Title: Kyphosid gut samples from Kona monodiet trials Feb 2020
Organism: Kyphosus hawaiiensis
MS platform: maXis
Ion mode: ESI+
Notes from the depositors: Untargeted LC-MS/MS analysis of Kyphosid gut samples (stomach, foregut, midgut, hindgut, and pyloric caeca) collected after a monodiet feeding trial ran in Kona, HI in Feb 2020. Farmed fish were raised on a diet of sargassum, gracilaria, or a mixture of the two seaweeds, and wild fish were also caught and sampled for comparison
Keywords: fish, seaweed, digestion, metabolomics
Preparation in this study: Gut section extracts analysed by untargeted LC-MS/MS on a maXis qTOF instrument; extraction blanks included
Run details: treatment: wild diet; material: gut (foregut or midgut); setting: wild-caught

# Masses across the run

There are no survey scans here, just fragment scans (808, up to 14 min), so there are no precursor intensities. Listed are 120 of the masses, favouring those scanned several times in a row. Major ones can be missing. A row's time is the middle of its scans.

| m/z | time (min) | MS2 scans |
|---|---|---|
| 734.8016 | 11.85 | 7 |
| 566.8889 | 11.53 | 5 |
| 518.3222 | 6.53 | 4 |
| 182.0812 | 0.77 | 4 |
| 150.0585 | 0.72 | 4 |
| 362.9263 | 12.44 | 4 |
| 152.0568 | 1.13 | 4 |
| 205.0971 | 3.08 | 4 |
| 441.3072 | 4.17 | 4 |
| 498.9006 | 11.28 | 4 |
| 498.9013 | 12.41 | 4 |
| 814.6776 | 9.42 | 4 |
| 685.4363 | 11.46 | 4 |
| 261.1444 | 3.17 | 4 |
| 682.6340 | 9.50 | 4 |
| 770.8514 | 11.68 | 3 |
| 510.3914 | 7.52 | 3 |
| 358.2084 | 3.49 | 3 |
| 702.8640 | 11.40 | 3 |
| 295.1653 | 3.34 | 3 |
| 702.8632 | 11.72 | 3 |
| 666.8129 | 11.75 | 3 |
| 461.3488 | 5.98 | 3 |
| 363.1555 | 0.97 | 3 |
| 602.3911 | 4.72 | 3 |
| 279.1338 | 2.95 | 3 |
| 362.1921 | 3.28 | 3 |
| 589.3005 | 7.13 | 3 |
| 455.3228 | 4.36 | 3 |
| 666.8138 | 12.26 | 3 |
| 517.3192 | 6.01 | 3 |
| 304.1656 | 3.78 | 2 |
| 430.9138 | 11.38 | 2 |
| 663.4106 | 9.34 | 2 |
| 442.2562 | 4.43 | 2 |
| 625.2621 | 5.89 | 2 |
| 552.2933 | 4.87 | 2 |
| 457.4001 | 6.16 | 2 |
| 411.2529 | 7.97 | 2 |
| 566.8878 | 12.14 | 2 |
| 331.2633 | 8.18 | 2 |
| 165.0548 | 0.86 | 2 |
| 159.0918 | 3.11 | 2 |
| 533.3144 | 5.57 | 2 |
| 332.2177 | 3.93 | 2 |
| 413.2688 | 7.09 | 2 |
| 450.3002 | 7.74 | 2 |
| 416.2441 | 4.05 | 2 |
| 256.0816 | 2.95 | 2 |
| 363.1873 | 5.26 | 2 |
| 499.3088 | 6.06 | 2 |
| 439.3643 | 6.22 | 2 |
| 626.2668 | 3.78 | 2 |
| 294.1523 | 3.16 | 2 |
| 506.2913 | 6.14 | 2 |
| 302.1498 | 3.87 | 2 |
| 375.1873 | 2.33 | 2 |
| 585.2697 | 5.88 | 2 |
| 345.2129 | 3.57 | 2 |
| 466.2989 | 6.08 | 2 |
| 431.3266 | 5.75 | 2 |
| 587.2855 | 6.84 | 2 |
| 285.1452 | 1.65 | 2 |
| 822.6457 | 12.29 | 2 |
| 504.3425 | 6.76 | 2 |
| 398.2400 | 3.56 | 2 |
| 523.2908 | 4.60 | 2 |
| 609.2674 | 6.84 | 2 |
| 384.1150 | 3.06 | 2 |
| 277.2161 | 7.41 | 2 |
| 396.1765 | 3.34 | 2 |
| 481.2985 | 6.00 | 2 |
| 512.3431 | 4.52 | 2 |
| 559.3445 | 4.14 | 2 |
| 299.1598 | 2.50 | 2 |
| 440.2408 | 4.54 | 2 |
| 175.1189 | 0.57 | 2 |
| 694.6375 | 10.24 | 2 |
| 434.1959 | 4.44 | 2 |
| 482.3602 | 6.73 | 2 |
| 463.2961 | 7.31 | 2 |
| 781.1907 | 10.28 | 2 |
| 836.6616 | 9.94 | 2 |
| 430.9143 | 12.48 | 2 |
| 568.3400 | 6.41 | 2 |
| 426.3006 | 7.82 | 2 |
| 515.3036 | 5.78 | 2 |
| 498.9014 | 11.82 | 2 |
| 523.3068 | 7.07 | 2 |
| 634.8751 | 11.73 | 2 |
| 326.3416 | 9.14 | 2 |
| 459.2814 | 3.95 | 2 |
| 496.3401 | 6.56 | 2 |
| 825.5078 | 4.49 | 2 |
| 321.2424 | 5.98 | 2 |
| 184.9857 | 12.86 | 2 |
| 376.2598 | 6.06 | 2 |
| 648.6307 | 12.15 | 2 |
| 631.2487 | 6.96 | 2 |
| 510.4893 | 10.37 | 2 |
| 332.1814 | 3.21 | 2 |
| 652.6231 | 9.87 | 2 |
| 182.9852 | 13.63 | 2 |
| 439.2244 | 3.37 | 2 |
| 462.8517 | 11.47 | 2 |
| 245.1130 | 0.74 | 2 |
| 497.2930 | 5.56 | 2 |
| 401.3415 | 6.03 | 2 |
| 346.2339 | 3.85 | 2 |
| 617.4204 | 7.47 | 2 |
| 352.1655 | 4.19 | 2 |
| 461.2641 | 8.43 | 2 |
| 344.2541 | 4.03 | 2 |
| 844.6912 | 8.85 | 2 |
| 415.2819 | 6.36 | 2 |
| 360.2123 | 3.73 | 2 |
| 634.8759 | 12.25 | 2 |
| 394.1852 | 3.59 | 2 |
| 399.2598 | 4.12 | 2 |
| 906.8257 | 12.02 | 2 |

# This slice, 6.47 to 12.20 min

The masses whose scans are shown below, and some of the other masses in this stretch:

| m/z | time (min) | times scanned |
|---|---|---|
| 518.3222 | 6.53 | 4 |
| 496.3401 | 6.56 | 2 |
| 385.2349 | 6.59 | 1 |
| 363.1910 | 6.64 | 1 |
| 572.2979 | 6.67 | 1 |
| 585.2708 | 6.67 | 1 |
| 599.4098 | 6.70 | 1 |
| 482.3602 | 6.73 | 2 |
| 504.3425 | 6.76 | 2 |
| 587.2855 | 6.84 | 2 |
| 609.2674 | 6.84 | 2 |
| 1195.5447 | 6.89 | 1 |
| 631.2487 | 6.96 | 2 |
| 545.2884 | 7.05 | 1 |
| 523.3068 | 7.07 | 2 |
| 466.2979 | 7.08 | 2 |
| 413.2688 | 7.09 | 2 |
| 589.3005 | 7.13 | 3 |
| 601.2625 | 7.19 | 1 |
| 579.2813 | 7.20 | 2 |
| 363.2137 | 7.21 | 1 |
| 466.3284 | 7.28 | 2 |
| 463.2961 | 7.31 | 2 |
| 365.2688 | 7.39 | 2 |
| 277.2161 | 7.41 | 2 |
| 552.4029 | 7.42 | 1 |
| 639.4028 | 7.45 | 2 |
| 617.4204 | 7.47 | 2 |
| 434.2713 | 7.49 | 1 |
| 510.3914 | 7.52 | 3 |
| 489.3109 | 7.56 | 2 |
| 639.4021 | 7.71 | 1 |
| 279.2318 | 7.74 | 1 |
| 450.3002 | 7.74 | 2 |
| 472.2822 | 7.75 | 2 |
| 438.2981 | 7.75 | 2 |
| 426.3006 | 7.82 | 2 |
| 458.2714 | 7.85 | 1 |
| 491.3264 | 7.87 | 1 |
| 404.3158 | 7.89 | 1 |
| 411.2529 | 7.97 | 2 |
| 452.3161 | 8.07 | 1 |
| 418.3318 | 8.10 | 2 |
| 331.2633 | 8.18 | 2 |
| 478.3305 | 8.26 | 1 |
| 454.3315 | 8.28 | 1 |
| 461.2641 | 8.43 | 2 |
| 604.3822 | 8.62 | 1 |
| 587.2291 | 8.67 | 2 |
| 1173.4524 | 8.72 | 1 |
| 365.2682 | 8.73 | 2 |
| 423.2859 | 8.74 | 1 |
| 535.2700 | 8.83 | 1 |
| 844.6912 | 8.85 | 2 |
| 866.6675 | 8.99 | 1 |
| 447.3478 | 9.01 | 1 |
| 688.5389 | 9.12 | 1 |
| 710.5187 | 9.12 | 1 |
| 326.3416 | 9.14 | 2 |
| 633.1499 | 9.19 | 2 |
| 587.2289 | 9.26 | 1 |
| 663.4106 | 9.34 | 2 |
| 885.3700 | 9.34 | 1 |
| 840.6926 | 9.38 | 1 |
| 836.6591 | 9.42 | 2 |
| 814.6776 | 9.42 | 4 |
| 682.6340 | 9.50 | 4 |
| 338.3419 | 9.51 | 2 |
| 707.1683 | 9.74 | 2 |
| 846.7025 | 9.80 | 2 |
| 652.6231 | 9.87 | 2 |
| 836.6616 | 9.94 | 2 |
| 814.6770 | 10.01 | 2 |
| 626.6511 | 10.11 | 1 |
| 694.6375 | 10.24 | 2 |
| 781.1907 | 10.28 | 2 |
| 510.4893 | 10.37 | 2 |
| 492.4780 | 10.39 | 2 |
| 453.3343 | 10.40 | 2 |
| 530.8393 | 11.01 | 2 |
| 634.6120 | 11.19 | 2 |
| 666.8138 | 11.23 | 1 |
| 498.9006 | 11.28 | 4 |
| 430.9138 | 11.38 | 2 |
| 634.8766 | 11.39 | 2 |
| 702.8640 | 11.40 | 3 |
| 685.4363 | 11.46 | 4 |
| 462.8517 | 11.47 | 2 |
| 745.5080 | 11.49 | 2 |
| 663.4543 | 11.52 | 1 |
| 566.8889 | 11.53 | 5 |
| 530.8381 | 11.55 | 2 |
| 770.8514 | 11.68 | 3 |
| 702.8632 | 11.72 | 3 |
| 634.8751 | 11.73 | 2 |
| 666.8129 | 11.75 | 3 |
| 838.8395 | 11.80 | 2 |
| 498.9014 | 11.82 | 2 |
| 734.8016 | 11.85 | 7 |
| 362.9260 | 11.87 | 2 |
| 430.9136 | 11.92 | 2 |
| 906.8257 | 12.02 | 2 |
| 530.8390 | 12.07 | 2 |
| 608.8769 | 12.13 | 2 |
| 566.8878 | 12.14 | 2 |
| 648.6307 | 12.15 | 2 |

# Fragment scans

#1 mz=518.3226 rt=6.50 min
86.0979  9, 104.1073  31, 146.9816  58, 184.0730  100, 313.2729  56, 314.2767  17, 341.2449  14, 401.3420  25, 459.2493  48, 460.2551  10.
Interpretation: The ion is C24H50NNaO7P+. Class: Glycerophospholipids.
Peak formulas, by exact mass: m/z 459.2493 C21H41NaO7P+ (C3H9N lost) | m/z 146.9816 C2H5NaO4P+ | m/z 104.1073 C5H14NO+

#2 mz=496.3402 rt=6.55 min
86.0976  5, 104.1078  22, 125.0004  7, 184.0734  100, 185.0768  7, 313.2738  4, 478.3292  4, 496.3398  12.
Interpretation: [M+H]+ of LPC 16:0, C24H50NO7P (rule-based lipid annotation).
Peak formulas, by exact mass: m/z 496.3398 precursor | m/z 478.3292 C24H49NO6P+ (H2O lost) | m/z 313.2738 C19H37O3+ (C5H14NO4P lost) | m/z 184.0734 C5H15NO4P+ | m/z 125.0004 C2H6O4P+ | m/z 104.1078 C5H14NO+ | m/z 86.0976 C5H12N+

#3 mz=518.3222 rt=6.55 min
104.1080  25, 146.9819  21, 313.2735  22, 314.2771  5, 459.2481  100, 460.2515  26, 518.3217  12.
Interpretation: Comes out with scan 2, and together they fit one molecule, C24H50NO7P, as [M+H]+ there and [M+Na]+ here. [M+Na]+ of C24H50NO7P. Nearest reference: LPC 16:0; the fit is partial.
Peak formulas, by exact mass: m/z 518.3217 precursor | m/z 459.2481 C21H41NaO7P+ (C3H9N lost) | m/z 313.2735 C19H37O3+ | m/z 146.9819 C2H5NaO4P+ | m/z 104.1080 C5H14NO+

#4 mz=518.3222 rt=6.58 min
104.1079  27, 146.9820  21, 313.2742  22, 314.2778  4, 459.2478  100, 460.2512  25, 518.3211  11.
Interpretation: Appears at about the same time as scan 2, and the two masses fit one molecule, C24H50NO7P, as [M+H]+ there and [M+Na]+ here. Lipid LPC 16:0 (C24H50NO7P, [M+Na]+); chains and positions are not fixed.
Peak formulas, by exact mass: m/z 518.3211 precursor | m/z 459.2478 C21H41NaO7P+ (C3H9N lost) | m/z 313.2742 C19H37O3+ | m/z 146.9820 C2H5NaO4P+ | m/z 104.1079 C5H14NO+

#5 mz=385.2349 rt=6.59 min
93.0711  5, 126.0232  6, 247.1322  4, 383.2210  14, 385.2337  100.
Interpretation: Ion formula probably C22H34NaO4+.

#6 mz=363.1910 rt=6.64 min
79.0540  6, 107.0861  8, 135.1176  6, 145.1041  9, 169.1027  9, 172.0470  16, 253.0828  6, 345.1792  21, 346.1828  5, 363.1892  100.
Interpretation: Small ions: 135.1176 C10H15+, 107.0861 C8H11+, 79.0540 C6H7+.

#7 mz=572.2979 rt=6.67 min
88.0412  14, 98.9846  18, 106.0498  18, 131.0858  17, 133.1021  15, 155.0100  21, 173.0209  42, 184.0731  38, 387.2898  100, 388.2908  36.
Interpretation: Tentatively the lipid LPS 22:5 (C28H46NO9P, [M+H]+).
Peak formulas, by exact mass: m/z 387.2898 C25H39O3+ (C3H8NO6P lost) | m/z 184.0731 C5H15NO4P+ | m/z 173.0209 C3H10O6P+ | m/z 155.0100 C3H8O5P+ | m/z 133.1021 C10H13+ | m/z 131.0858 C10H11+ | m/z 106.0498 C3H8NO3+ | m/z 98.9846 H4O4P+

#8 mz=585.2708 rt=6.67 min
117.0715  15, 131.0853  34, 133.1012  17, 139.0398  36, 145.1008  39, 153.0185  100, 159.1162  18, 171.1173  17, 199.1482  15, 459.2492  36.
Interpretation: Small ions: 171.1173 C13H15+, 139.0398 C7H7O3+, 133.1012 C10H13+, 131.0853 C10H11+.

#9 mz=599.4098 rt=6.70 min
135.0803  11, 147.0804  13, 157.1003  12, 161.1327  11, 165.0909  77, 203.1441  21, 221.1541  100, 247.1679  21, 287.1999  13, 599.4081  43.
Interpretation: Ion formula probably C40H55O4+. Class: Prenol lipids.
Peak formulas, by exact mass: m/z 599.4081 precursor | m/z 221.1541 C14H21O2+ | m/z 203.1441 C14H19O+ | m/z 165.0909 C10H13O2+ | m/z 161.1327 C12H17+ | m/z 147.0804 C10H11O+ | m/z 135.0803 C9H11O+

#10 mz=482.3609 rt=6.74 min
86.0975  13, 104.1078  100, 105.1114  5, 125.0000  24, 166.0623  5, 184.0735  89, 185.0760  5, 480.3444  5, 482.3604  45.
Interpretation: Probably LPC O-16:0, C24H52NO6P, as [M+H]+.
Peak formulas, by exact mass: m/z 482.3604 precursor | m/z 184.0735 C5H15NO4P+ | m/z 166.0623 C5H13NO3P+ | m/z 125.0000 C2H6O4P+ | m/z 104.1078 C5H14NO+ | m/z 86.0975 C5H12N+

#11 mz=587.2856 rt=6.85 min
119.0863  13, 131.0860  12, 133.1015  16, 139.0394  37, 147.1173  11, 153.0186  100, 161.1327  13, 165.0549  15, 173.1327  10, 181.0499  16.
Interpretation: The ion is C32H43O10+.
Peak formulas, by exact mass: m/z 181.0499 C9H9O4+ | m/z 173.1327 C13H17+ | m/z 165.0549 C9H9O3+ | m/z 161.1327 C12H17+ | m/z 153.0186 C7H5O4+ | m/z 147.1173 C11H15+ | m/z 139.0394 C7H7O3+ | m/z 133.1015 C10H13+ | m/z 131.0860 C10H11+ | m/z 119.0863 C9H11+

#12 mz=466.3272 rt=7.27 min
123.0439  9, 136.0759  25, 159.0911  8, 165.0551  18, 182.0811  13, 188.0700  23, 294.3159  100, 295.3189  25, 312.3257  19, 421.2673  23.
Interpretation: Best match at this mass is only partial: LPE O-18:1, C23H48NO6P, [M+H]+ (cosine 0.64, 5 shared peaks). Formula candidates: C25H44N3O5+ 0.19. Small ions: 136.0759 C8H10NO+, 123.0439 C7H7O2+.

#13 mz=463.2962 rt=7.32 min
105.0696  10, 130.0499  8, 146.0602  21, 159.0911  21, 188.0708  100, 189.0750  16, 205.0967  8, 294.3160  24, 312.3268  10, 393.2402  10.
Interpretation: Ion C29H39N2O3+, likely [M+H]+ of C29H38N2O3; structure open. Class: Carboxylic acids and derivatives.
Peak formulas, by exact mass: m/z 205.0967 C11H13N2O2+ | m/z 188.0708 C11H10NO2+ | m/z 159.0911 C10H11N2+ | m/z 146.0602 C9H8NO+ | m/z 130.0499 C5H8NO3+ | m/z 105.0696 C8H9+

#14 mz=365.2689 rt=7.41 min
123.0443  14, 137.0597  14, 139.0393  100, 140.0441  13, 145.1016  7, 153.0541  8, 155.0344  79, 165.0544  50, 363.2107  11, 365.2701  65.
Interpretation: Tentatively 1-(2,4,6-trihydroxyphenyl)hexadecan-1-one, CCCCCCCCCCCCCCCC(=O)c1c(O)cc(O)cc1O or a related isomer (C22H36O4, [M+H]+). Class: Organooxygen compounds.
Ranked candidates for C22H36O4 [M+H]+: 1-(2,4,6-trihydroxyphenyl)hexadecan-1-one, CCCCCCCCCCCCCCCC(=O)c1c(O)cc(O)cc1O: 41% | 1-(2,3,4-trihydroxyphenyl)hexadecan-1-one, CCCCCCCCCCCCCCCC(=O)c1ccc(O)c(O)c1O: 19% | not listed: 40%
Peak formulas, by exact mass: m/z 365.2701 precursor | m/z 165.0544 C9H9O3+ | m/z 155.0344 C7H7O4+ | m/z 153.0541 C8H9O3+ | m/z 145.1016 C11H13+ | m/z 139.0393 C7H7O3+ | m/z 137.0597 C8H9O2+ | m/z 123.0443 C7H7O2+

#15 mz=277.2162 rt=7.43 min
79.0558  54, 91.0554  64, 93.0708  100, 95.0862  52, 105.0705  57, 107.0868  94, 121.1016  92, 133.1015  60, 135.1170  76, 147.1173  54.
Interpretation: The ion is C18H29O2+.
Peak formulas, by exact mass: m/z 147.1173 C11H15+ (C7H14O2 lost) | m/z 135.1170 C10H15+ (C8H14O2 lost) | m/z 133.1015 C10H13+ (C8H16O2 lost) | m/z 121.1016 C9H13+ (C9H16O2 lost) | m/z 107.0868 C8H11+ (C10H18O2 lost) | m/z 105.0705 C8H9+ (C10H20O2 lost) | m/z 95.0862 C7H11+ (C11H18O2 lost) | m/z 93.0708 C7H9+ (C11H20O2 lost) | m/z 91.0554 C7H7+ (C11H22O2 lost)

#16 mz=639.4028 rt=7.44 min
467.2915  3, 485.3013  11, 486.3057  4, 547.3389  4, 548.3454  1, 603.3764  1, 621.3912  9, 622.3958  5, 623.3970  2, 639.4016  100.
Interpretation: Ion C40H56NaO5+, likely [M+Na]+ of C40H56O5; structure open.

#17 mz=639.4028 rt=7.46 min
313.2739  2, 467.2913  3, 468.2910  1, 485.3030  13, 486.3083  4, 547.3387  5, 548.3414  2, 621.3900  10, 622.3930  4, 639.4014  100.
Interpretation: Ion C40H56NaO5+, likely [M+Na]+ of C40H56O5; structure open.

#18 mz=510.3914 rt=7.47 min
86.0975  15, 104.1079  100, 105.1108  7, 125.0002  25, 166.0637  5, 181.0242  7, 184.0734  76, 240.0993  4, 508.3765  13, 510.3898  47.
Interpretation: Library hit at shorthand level: LPC O-18:0 | C26H56NO6P | [M+H]+.
Peak formulas, by exact mass: m/z 510.3898 precursor | m/z 184.0734 C5H15NO4P+ | m/z 125.0002 C2H6O4P+ | m/z 104.1079 C5H14NO+ | m/z 86.0975 C5H12N+

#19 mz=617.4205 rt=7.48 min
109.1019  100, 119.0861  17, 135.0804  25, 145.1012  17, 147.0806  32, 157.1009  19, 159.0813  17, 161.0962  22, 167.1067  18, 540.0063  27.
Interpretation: Comes out with scan 16, and together they fit one molecule, C40H56O5, as [M+Na]+ there and [M+H]+ here. The ion is then C40H57O5+.
Ranked candidates for C40H56O5 [M+H]+: Fucoxanthinol, CC(C=C=C1C(C)(C)CC(O)CC1(C)O)=CC=CC(C)=CC=CC=C(C)C=CC=C(C)C(=O)CC12OC1(C)CC(O)CC2(C)C: 44% | Allenicmytiloxanthin, CC(C=C=C1C(C)(C)CC(O)CC1(C)O)=CC=CC(C)=CC=CC=C(C)C=CC=C(C)C(O)=CC(=O)C1(C)CC(O)CC1(C)C: 5% | CC(C=CC=C(C)C=CC12OC1(C)CC(O)CC2(C)C)=CC=CC=C(C)C=CC=C(C=C=C1C(C)(C)CC(O)CC1(C)O)CO: 5% | not listed: 46%
Peak formulas, by exact mass: m/z 167.1067 C10H15O2+ | m/z 161.0962 C11H13O+ | m/z 159.0813 C11H11O+ | m/z 157.1009 C12H13+ | m/z 147.0806 C10H11O+ | m/z 145.1012 C11H13+ | m/z 135.0804 C9H11O+ | m/z 119.0861 C9H11+ | m/z 109.1019 C8H13+

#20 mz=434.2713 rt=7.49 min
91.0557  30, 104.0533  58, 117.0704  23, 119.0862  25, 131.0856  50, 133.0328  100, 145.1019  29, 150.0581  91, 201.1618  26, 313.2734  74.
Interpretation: Small ions: 145.1019 C11H13+, 131.0856 C10H11+, 119.0862 C9H11+, 117.0704 C9H9+.

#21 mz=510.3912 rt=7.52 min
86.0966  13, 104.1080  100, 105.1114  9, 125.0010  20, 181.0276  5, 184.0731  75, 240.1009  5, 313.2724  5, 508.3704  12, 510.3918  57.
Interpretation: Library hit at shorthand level: LPC O-18:0 | C26H56NO6P | [M+H]+.
Peak formulas, by exact mass: m/z 510.3918 precursor | m/z 184.0731 C5H15NO4P+ | m/z 125.0010 C2H6O4P+ | m/z 104.1080 C5H14NO+ | m/z 86.0966 C5H12N+

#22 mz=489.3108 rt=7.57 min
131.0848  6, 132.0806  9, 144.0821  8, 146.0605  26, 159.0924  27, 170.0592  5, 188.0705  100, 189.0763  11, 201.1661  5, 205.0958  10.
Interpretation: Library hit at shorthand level: FA 20:5 amide of tryptophan | C31H40N2O3 | [M+H]+.
Peak formulas, by exact mass: m/z 188.0705 C11H10NO2+ | m/z 159.0924 C10H11N2+ | m/z 146.0605 C9H8NO+ | m/z 144.0821 C10H10N+ | m/z 132.0806 C9H10N+

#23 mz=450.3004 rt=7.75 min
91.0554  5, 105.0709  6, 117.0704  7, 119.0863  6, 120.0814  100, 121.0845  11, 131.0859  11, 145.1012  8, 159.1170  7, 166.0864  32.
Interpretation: Lipid FA 20:5 amide of phenylalanine (C29H39NO3, [M+H]+), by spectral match. Compound class: N-acyl amide.
Peak formulas, by exact mass: m/z 166.0864 C9H12NO2+ | m/z 159.1170 C12H15+ | m/z 145.1012 C11H13+ | m/z 131.0859 C10H11+ | m/z 120.0814 C8H10N+ | m/z 119.0863 C9H11+ | m/z 117.0704 C9H9+ | m/z 105.0709 C8H9+ | m/z 91.0554 C7H7+

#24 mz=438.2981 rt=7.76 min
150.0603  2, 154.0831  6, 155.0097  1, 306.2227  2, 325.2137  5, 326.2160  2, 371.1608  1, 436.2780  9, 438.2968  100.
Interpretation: Ion formula probably C21H45NO6P+. A better scan would help confirm this.

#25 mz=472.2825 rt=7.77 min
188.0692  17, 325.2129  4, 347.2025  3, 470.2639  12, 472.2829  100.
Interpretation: Elutes with scan 23, and together they fit one molecule, C29H39NO3, as [M+H]+ there and [M+Na]+ here. Tentatively the lipid FA 20:5 amide of phenylalanine (C29H39NO3, [M+Na]+). This ion alone may not settle the call.
Peak formulas, by exact mass: m/z 472.2829 precursor | m/z 347.2025 C24H27O2+ (C5H12NNaO lost) | m/z 188.0692 C9H11NNaO2+

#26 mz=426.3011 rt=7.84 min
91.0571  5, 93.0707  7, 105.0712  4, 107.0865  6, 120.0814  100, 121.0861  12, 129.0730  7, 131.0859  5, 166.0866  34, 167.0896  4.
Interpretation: Ion C27H40NO3+, likely [M+H]+ of C27H39NO3; structure open. Class: Carboxylic acids and derivatives.
Peak formulas, by exact mass: m/z 166.0866 C9H12NO2+ | m/z 131.0859 C10H11+ | m/z 120.0814 C8H10N+ | m/z 107.0865 C8H11+ | m/z 93.0707 C7H9+

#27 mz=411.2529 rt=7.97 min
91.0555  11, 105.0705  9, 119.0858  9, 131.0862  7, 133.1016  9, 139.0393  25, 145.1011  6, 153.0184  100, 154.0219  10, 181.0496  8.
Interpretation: Tentatively CCC=CCC=CCC=CCC=CCC=CCCCC(=O)c1c(O)cc(O)cc1O or a related isomer (C26H34O4, [M+H]+).
Ranked candidates: CCC=CCC=CCC=CCC=CCC=CCCCC(=O)c1c(O)cc(O)cc1O as [M+H]+: 31% | CCCC(O)CC=CCC=CCC=CCC=CCCCC(=O)c1c(O)cc(O)cc1O as [M+H-H2O]+: 3% | not listed: 66%
Peak formulas, by exact mass: m/z 181.0496 C9H9O4+ | m/z 153.0184 C7H5O4+ | m/z 145.1011 C11H13+ | m/z 139.0393 C7H7O3+ | m/z 133.1016 C10H13+ | m/z 131.0862 C10H11+ | m/z 119.0858 C9H11+ | m/z 105.0705 C8H9+

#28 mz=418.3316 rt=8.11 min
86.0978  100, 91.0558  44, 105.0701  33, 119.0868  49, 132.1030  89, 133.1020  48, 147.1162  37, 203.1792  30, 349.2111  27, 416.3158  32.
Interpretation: Probably FA 20:4 amide of leucine, C26H43NO3, as [M+H]+.
Peak formulas, by exact mass: m/z 203.1792 C15H23+ | m/z 147.1162 C11H15+ | m/z 133.1020 C10H13+ | m/z 132.1030 C6H14NO2+ | m/z 105.0701 C8H9+

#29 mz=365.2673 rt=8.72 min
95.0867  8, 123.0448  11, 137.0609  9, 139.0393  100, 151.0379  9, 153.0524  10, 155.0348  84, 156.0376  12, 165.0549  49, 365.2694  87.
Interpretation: Tentatively 1-(2,4,6-trihydroxyphenyl)hexadecan-1-one, CCCCCCCCCCCCCCCC(=O)c1c(O)cc(O)cc1O or a related isomer (C22H36O4, [M+H]+). Class: Organooxygen compounds.
Ranked candidates for C22H36O4 [M+H]+: 1-(2,4,6-trihydroxyphenyl)hexadecan-1-one, CCCCCCCCCCCCCCCC(=O)c1c(O)cc(O)cc1O: 33% | 1-(2,3,4-trihydroxyphenyl)hexadecan-1-one, CCCCCCCCCCCCCCCC(=O)c1ccc(O)c(O)c1O: 19% | not listed: 48%
Peak formulas, by exact mass: m/z 365.2694 precursor | m/z 165.0549 C9H9O3+ | m/z 155.0348 C7H7O4+ | m/z 139.0393 C7H7O3+ | m/z 137.0609 C8H9O2+ | m/z 123.0448 C7H7O2+ | m/z 95.0867 C7H11+

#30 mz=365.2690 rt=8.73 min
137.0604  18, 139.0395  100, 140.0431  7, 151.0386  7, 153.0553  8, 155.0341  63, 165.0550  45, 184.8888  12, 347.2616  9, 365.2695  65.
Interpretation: The ion is C22H37O4+.
Peak formulas, by exact mass: m/z 365.2695 precursor | m/z 165.0550 C9H9O3+ | m/z 155.0341 C7H7O4+ | m/z 153.0553 C8H9O3+ | m/z 151.0386 C8H7O3+ | m/z 139.0395 C7H7O3+ | m/z 137.0604 C8H9O2+

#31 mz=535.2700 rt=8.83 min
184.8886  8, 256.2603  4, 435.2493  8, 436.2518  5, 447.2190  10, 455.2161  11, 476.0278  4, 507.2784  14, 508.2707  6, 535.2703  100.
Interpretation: Ion formula probably C32H39O7+. This ion alone may not settle the call.

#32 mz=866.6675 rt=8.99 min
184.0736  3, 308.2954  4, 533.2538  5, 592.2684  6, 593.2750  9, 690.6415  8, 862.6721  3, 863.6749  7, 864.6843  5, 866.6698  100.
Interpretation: Ion formula probably C48H93NNaO10+. This ion alone may not settle the call.

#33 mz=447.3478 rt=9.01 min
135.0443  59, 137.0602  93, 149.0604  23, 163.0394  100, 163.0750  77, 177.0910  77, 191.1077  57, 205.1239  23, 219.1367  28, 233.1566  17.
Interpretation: Formula candidates: C28H47O4+ 0.93. If right, neutral C28H46O4, [M+H]+. Under C28H47O4+: assigned product ions: 191.1077 C12H15O2+, 177.0910 C11H13O2+, 163.0750 C10H11O2+, 163.0394 C9H7O3+, 149.0604 C9H9O2+, 137.0602 C8H9O2+, 135.0443 C8H7O2+.

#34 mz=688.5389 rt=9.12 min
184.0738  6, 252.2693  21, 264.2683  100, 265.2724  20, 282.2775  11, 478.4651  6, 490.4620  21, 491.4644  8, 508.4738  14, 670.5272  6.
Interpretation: Tentatively the lipid HexCer 32:1;O3 (C38H73NO9, [M+H]+).
Peak formulas, by exact mass: m/z 670.5272 C38H72NO8+ (H2O lost) | m/z 508.4738 C32H62NO3+ (C6H12O6 lost) | m/z 490.4620 C32H60NO2+ (C6H14O7 lost) | m/z 264.2683 C18H34N+ | m/z 252.2693 C17H34N+

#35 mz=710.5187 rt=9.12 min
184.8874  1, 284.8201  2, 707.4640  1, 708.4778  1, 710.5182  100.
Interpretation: Comes out with scan 34, and the two masses fit one molecule, C38H73NO9, as [M+H]+ there and [M+Na]+ here. The ion is then C38H73NNaO9+.

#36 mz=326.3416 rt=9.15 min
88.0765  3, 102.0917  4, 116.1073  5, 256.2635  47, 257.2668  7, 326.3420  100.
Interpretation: Ion C21H44NO+, likely [M+H]+ of C21H43NO; structure open. Class: Fatty Acyls.
Ranked candidates for C21H43NO [M+H]+: amylamine-C16:0, CCCCCCCCCCCCCCCC(=O)NCCCCC: 16% | N-(3-methylbutyl)hexadecanamide, CCCCCCCCCCCCCCCC(=O)NCCC(C)C: 10% | CCCCCCCCCCCCCCCC(=O)NCC(C)CC (in silico): 6% | not listed: 68%
Peak formulas, by exact mass: m/z 326.3420 precursor | m/z 256.2635 C16H34NO+ (C5H10 lost) | m/z 116.1073 C6H14NO+ | m/z 102.0917 C5H12NO+ | m/z 88.0765 C4H10NO+

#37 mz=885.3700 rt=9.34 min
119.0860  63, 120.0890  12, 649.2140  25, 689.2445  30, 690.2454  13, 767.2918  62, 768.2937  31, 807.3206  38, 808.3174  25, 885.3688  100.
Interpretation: Tentatively CC(C)(c1ccccc1)c1ccc(OP2(=O)OCC3(CO2)COP(=O)(Oc2ccc(C(C)(C)c4ccccc4)cc2C(C)(C)c2ccccc2)OC3)c(C(C)(C)c2ccccc2)c1 (C53H58O8P2, [M+H]+).
Ranked candidates for C53H58O8P2 [M+H]+: CC(C)(c1ccccc1)c1ccc(OP2(=O)OCC3(CO2)COP(=O)(Oc2ccc(C(C)(C)c4ccccc4)cc2C(C)(C)c2ccccc2)OC3)c(C(C)(C)c2ccccc2)c1: 55% | not listed: 45%
Peak formulas, by exact mass: m/z 885.3688 precursor | m/z 807.3206 C47H53O8P2+ (C6H6 lost) | m/z 768.2937 C51H46O3P2+• | m/z 119.0860 C9H11+

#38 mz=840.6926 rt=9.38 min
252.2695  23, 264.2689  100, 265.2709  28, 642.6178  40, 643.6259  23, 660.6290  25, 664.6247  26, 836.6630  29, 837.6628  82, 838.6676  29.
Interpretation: Ion C49H94NO9+, likely [M+H]+ of C49H93NO9; structure open. Class: Sphingolipids.
Peak formulas, by exact mass: m/z 664.6247 C42H82NO4+ (C7H12O5 lost) | m/z 660.6290 C43H82NO3+ (C6H12O6 lost) | m/z 643.6259 C40H83O5+ (C9H11NO4 lost) | m/z 264.2689 C18H34N+ | m/z 252.2695 C17H34N+

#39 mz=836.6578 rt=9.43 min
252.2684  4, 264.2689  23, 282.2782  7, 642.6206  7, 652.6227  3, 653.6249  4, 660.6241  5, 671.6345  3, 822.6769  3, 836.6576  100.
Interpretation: Lipid HexCer 41:1;O3 (C47H91NO9, [M+Na]+); chains and positions are not fixed. This ion alone may not settle the call.
Peak formulas, by exact mass: m/z 836.6576 precursor | m/z 653.6249 C45H81O2+ | m/z 642.6206 C43H80NO2+ | m/z 264.2689 C18H34N+ | m/z 252.2684 C17H34N+

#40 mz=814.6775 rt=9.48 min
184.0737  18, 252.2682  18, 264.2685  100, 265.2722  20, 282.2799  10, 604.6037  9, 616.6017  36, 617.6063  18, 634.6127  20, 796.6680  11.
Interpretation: Comes out with scan 39, and together they fit one molecule, C47H91NO9, as [M+Na]+ there and [M+H]+ here. So this ion is probably C47H92NO9+.
Peak formulas, by exact mass: m/z 796.6680 C47H90NO8+ (H2O lost) | m/z 634.6127 C41H80NO3+ (C6H12O6 lost) | m/z 604.6037 C40H78NO2+ | m/z 282.2799 C18H36NO+ | m/z 264.2685 C18H34N+

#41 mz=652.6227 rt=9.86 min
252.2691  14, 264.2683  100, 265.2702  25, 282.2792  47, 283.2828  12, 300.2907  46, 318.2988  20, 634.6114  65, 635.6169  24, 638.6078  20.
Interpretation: Ion C41H82NO4+, likely [M+H]+ of C41H81NO4; structure open. Class: Organooxygen compounds.
Peak formulas, by exact mass: m/z 638.6078 C40H80NO4+ (CH2 lost) | m/z 300.2907 C18H38NO2+ | m/z 282.2792 C18H36NO+ | m/z 264.2683 C18H34N+ | m/z 252.2691 C17H34N+

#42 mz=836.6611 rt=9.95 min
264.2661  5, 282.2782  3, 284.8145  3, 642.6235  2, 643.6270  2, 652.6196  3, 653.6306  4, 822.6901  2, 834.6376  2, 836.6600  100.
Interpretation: Ion formula probably C47H91NNaO9+. This ion alone may not settle the call.

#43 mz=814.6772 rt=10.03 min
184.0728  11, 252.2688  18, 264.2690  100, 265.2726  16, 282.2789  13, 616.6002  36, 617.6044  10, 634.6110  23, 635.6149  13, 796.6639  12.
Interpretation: Lipid HexCer 41:1;O3 (C47H91NO9, [M+H]+); chains and positions are not fixed.
Peak formulas, by exact mass: m/z 635.6149 C45H79O+ | m/z 282.2789 C18H36NO+ | m/z 264.2690 C18H34N+ | m/z 252.2688 C17H34N+

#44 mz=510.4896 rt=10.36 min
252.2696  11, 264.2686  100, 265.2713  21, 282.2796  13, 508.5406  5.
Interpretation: Fragments are those of a ceramide. Mass fits Cer 18:1;O2/14:0, C32H63NO3, as [M+H]+. Double-bond positions are not determined.
Peak formulas, by exact mass: m/z 282.2796 C18H36NO+ | m/z 264.2686 C18H34N+ | m/z 252.2696 C17H34N+

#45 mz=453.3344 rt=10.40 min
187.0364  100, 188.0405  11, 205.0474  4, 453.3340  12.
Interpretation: Ion formula probably C28H46NaO3+.
Ranked candidates for C28H46O3 [M+Na]+: Cc1c(O)cc2c(c1C=O)OC(C)(CCCC(C)CCCC(C)CCCC(C)C)CC2: 11% | Cc1cc(O)c(C=O)c2c1OC(C)(CCCC(C)CCCC(C)CCCC(C)C)CC2: 10% | CC(=O)c1c(O)ccc2c1OC(C)(CCCC(C)CCCC(C)CCCC(C)C)CC2: 6% | CC(=O)c1cc2c(cc1O)OC(C)(CCCC(C)CCCC(C)CCCC(C)C)CC2: 4% | not listed: 69%
Peak formulas, by exact mass: m/z 453.3340 precursor | m/z 187.0364 C9H8NaO3+

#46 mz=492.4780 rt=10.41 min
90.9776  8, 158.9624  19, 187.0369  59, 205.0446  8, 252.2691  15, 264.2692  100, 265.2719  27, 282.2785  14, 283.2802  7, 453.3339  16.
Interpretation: Elutes with scan 44, and the two masses fit one molecule, C32H63NO3, as [M+H]+ there and [M+H-H2O]+ here. The fragments point to ceramide: Cer 18:1;O2/14:0, C32H63NO3, [M+H-H2O]+.
Peak formulas, by exact mass: m/z 264.2692 C18H34N+ | m/z 252.2691 C17H34N+

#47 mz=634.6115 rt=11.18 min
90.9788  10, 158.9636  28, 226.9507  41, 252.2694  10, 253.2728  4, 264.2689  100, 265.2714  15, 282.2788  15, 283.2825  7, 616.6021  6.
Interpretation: Fragments are those of a ceramide. Mass fits Cer 18:1;O2/23:1, C41H79NO3, as [M+H]+.
Peak formulas, by exact mass: m/z 616.6021 C41H78NO2+ (H2O lost) | m/z 282.2788 C18H36NO+ | m/z 264.2689 C18H34N+ | m/z 252.2694 C17H34N+

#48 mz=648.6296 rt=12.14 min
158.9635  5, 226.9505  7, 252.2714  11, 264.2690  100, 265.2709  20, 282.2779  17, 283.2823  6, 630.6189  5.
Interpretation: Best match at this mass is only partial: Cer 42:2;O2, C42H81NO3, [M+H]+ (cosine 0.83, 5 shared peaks). Formula candidates: C42H82NO3+ 0.73. If right, neutral C42H81NO3, [M+H]+. Under C42H82NO3+: peaks explained: 630.6189 C42H80NO2+, 264.2690 C18H34N+.

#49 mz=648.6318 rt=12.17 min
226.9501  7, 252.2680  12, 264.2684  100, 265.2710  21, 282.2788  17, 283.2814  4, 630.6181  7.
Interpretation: [M+H]+ of Cer 18:1;O2/24:1, C42H81NO3 (rule-based lipid annotation). Double-bond positions are not determined.
Peak formulas, by exact mass: m/z 630.6181 C42H80NO2+ (H2O lost) | m/z 282.2788 C18H36NO+ | m/z 264.2684 C18H34N+

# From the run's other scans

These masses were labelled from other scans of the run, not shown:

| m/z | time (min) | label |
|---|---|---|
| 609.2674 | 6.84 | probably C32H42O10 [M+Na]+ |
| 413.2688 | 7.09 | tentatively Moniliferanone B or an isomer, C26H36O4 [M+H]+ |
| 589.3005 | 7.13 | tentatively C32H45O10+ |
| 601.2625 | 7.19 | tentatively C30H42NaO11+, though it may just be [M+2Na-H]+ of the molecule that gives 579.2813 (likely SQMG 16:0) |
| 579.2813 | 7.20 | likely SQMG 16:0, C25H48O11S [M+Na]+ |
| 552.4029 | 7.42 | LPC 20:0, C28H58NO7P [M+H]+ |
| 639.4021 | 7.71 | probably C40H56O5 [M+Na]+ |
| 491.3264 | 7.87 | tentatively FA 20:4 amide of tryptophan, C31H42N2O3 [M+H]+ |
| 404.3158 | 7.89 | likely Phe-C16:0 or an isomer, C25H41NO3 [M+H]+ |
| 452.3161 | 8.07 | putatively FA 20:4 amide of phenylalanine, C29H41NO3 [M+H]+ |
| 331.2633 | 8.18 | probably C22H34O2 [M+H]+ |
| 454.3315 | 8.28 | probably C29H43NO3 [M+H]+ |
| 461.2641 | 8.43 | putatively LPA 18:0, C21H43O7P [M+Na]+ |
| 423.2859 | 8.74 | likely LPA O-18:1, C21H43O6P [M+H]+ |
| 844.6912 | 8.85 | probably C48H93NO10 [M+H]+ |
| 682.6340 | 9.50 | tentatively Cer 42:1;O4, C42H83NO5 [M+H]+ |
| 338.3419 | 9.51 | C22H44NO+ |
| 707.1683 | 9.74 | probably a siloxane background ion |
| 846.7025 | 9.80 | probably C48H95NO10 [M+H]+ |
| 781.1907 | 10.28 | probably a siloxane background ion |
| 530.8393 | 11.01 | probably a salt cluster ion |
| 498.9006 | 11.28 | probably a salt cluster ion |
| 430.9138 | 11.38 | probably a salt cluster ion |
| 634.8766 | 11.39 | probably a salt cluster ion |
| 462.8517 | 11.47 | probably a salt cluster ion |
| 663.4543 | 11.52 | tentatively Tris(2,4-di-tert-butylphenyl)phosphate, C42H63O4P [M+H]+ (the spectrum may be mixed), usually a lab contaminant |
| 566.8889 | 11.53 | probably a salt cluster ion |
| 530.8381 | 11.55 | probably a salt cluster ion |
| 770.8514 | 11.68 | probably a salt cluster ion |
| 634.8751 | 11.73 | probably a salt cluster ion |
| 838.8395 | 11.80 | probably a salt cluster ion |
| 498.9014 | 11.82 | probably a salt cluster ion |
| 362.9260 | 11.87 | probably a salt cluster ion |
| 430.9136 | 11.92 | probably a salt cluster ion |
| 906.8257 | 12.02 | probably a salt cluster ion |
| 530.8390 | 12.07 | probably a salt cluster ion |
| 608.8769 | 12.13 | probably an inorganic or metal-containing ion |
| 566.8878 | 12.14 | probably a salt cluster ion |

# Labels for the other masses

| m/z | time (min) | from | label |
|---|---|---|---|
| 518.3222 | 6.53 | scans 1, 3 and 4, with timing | probably [M+Na]+ of the molecule that gives 496.3401 (LPC 16:0) |
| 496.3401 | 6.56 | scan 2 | LPC 16:0, C24H50NO7P [M+H]+ |
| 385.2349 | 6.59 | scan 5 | tentatively C22H34NaO4+ |
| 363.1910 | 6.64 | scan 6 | unassigned |
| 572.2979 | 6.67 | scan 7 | tentatively LPS 22:5, C28H46NO9P [M+H]+ |
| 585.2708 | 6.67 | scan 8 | unassigned |
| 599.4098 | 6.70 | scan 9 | tentatively C40H55O4+ |
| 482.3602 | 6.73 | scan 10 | likely LPC O-16:0, C24H52NO6P [M+H]+ |
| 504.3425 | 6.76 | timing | probably [M+Na]+ of the molecule that gives 482.3602 (likely LPC O-16:0) |
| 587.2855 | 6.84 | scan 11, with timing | probably [M+H]+ of the molecule that gives 609.2674 (C32H42O10) |
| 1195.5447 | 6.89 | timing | probably [2M+Na]+ of the molecule that gives 609.2674 (C32H42O10) |
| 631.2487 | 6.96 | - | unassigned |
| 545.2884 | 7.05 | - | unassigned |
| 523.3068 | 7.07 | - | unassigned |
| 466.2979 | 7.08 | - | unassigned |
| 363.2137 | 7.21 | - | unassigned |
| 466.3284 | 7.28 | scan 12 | unassigned |
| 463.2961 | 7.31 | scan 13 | probably C29H38N2O3 [M+H]+ |
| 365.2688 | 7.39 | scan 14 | tentatively 1-(2,4,6-trihydroxyphenyl)hexadecan-1-one or an isomer, C22H36O4 [M+H]+ |
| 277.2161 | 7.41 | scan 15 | C18H29O2+ |
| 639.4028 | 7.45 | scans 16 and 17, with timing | probably [M+Na]+ of the molecule that gives 617.4204 (C40H56O5) |
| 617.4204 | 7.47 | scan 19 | probably C40H56O5 [M+H]+ |
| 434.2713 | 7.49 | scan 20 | unassigned |
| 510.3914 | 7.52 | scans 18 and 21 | putatively LPC O-18:0, C26H56NO6P [M+H]+ |
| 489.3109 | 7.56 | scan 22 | putatively FA 20:5 amide of tryptophan, C31H40N2O3 [M+H]+ |
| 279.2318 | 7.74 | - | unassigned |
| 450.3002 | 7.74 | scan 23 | putatively FA 20:5 amide of phenylalanine, C29H39NO3 [M+H]+ |
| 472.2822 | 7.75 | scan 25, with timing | probably [M+Na]+ of the molecule that gives 450.3002 (putatively FA 20:5 amide of phenylalanine) |
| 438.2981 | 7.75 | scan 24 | tentatively C21H45NO6P+ |
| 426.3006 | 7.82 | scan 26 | probably C27H39NO3 [M+H]+ |
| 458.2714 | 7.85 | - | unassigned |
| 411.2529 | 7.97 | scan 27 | tentatively CCC=CCC=CCC=CCC=CCC=CCCCC(=O)c1c(O)cc(O)cc1O or an isomer, C26H34O4 [M+H]+ |
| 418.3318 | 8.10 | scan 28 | likely FA 20:4 amide of leucine, C26H43NO3 [M+H]+ |
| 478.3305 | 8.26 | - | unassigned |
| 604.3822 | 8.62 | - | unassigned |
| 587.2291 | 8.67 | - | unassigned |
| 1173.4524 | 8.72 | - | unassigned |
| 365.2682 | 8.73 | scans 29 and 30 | tentatively 1-(2,4,6-trihydroxyphenyl)hexadecan-1-one or an isomer, C22H36O4 [M+H]+ |
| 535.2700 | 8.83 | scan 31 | tentatively C32H39O7+ |
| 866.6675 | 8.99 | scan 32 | tentatively C48H93NNaO10+ |
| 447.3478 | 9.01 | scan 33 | unassigned |
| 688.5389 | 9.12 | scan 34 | tentatively HexCer 32:1;O3, C38H73NO9 [M+H]+ |
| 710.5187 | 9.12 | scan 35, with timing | probably [M+Na]+ of the molecule that gives 688.5389 (tentatively HexCer 32:1;O3) |
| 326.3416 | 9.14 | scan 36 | probably C21H43NO [M+H]+ |
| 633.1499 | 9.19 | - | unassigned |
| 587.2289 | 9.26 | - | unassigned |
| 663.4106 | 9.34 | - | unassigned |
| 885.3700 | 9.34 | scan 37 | tentatively CC(C)(c1ccccc1)c1ccc(OP2(=O)OCC3(CO2)COP(=O)(Oc2ccc(C(C)(C)c4ccccc4)cc2C(C)(C)c2ccccc2)OC3)c(C(C)(C)c2ccccc2)c1, C53H58O8P2 [M+H]+, usually a lab contaminant |
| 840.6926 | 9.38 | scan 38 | probably C49H93NO9 [M+H]+ |
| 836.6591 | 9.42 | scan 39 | likely HexCer 41:1;O3, C47H91NO9 [M+Na]+ |
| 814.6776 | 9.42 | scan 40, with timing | probably [M+H]+ of the molecule that gives 836.6591 (likely HexCer 41:1;O3) |
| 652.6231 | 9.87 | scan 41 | probably C41H81NO4 [M+H]+ |
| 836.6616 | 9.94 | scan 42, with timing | probably [M+Na]+ of the molecule that gives 814.6770 (HexCer 41:1;O3) |
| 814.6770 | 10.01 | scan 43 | HexCer 41:1;O3, C47H91NO9 [M+H]+ |
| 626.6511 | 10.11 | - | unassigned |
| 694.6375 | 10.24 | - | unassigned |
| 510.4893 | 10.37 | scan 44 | Cer 18:1;O2/14:0, C32H63NO3 [M+H]+ |
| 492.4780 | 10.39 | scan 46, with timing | probably [M+H-H2O]+ of the molecule that gives 510.4893 (Cer 18:1;O2/14:0) |
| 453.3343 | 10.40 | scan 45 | tentatively C28H46NaO3+ |
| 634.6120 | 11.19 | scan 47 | Cer 18:1;O2/23:1, C41H79NO3 [M+H]+ |
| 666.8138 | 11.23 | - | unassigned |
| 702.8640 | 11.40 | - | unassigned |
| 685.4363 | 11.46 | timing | probably [M+Na]+ of the molecule that gives 663.4543 (tentatively Tris(2,4-di-tert-butylphenyl)phosphate), usually a lab contaminant |
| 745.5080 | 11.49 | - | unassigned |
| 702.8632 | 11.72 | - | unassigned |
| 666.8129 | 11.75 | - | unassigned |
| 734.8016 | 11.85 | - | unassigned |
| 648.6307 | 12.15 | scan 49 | Cer 18:1;O2/24:1, C42H81NO3 [M+H]+ |

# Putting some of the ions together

- At 6.56 min, 2 masses probably come from one molecule, LPC 16:0 (C24H50NO7P): 496.3401 [M+H]+ and 518.3222 [M+Na]+.
- At 6.73 min, 2 masses probably come from one molecule, likely LPC O-16:0 (C24H52NO6P): 482.3602 [M+H]+ and 504.3425 [M+Na]+.
- At 6.84 min, 3 masses probably come from one molecule, C32H42O10: 609.2674 [M+Na]+, 587.2855 [M+H]+ and 1195.5447 [2M+Na]+.
- At 7.47 min, 2 masses probably come from one molecule, C40H56O5: 617.4204 [M+H]+ and 639.4028 [M+Na]+.
- At 7.74 min, 2 masses probably come from one molecule, putatively FA 20:5 amide of phenylalanine (C29H39NO3): 450.3002 [M+H]+ and 472.2822 [M+Na]+.
- At 9.12 min, 2 masses probably come from one molecule, tentatively HexCer 32:1;O3 (C38H73NO9): 688.5389 [M+H]+ and 710.5187 [M+Na]+.
- At 9.42 min, 2 masses probably come from one molecule, likely HexCer 41:1;O3 (C47H91NO9): 836.6591 [M+Na]+ and 814.6776 [M+H]+.
- At 10.01 min, 2 masses probably come from one molecule, HexCer 41:1;O3 (C47H91NO9): 814.6770 [M+H]+ and 836.6616 [M+Na]+.
- At 10.37 min, 2 masses probably come from one molecule, Cer 18:1;O2/14:0 (C32H63NO3): 510.4893 [M+H]+ and 492.4780 [M+H-H2O]+.
- At 11.52 min, 2 masses probably come from one molecule, tentatively Tris(2,4-di-tert-butylphenyl)phosphate (C42H63O4P), usually a lab contaminant: 663.4543 [M+H]+ and 685.4363 [M+Na]+.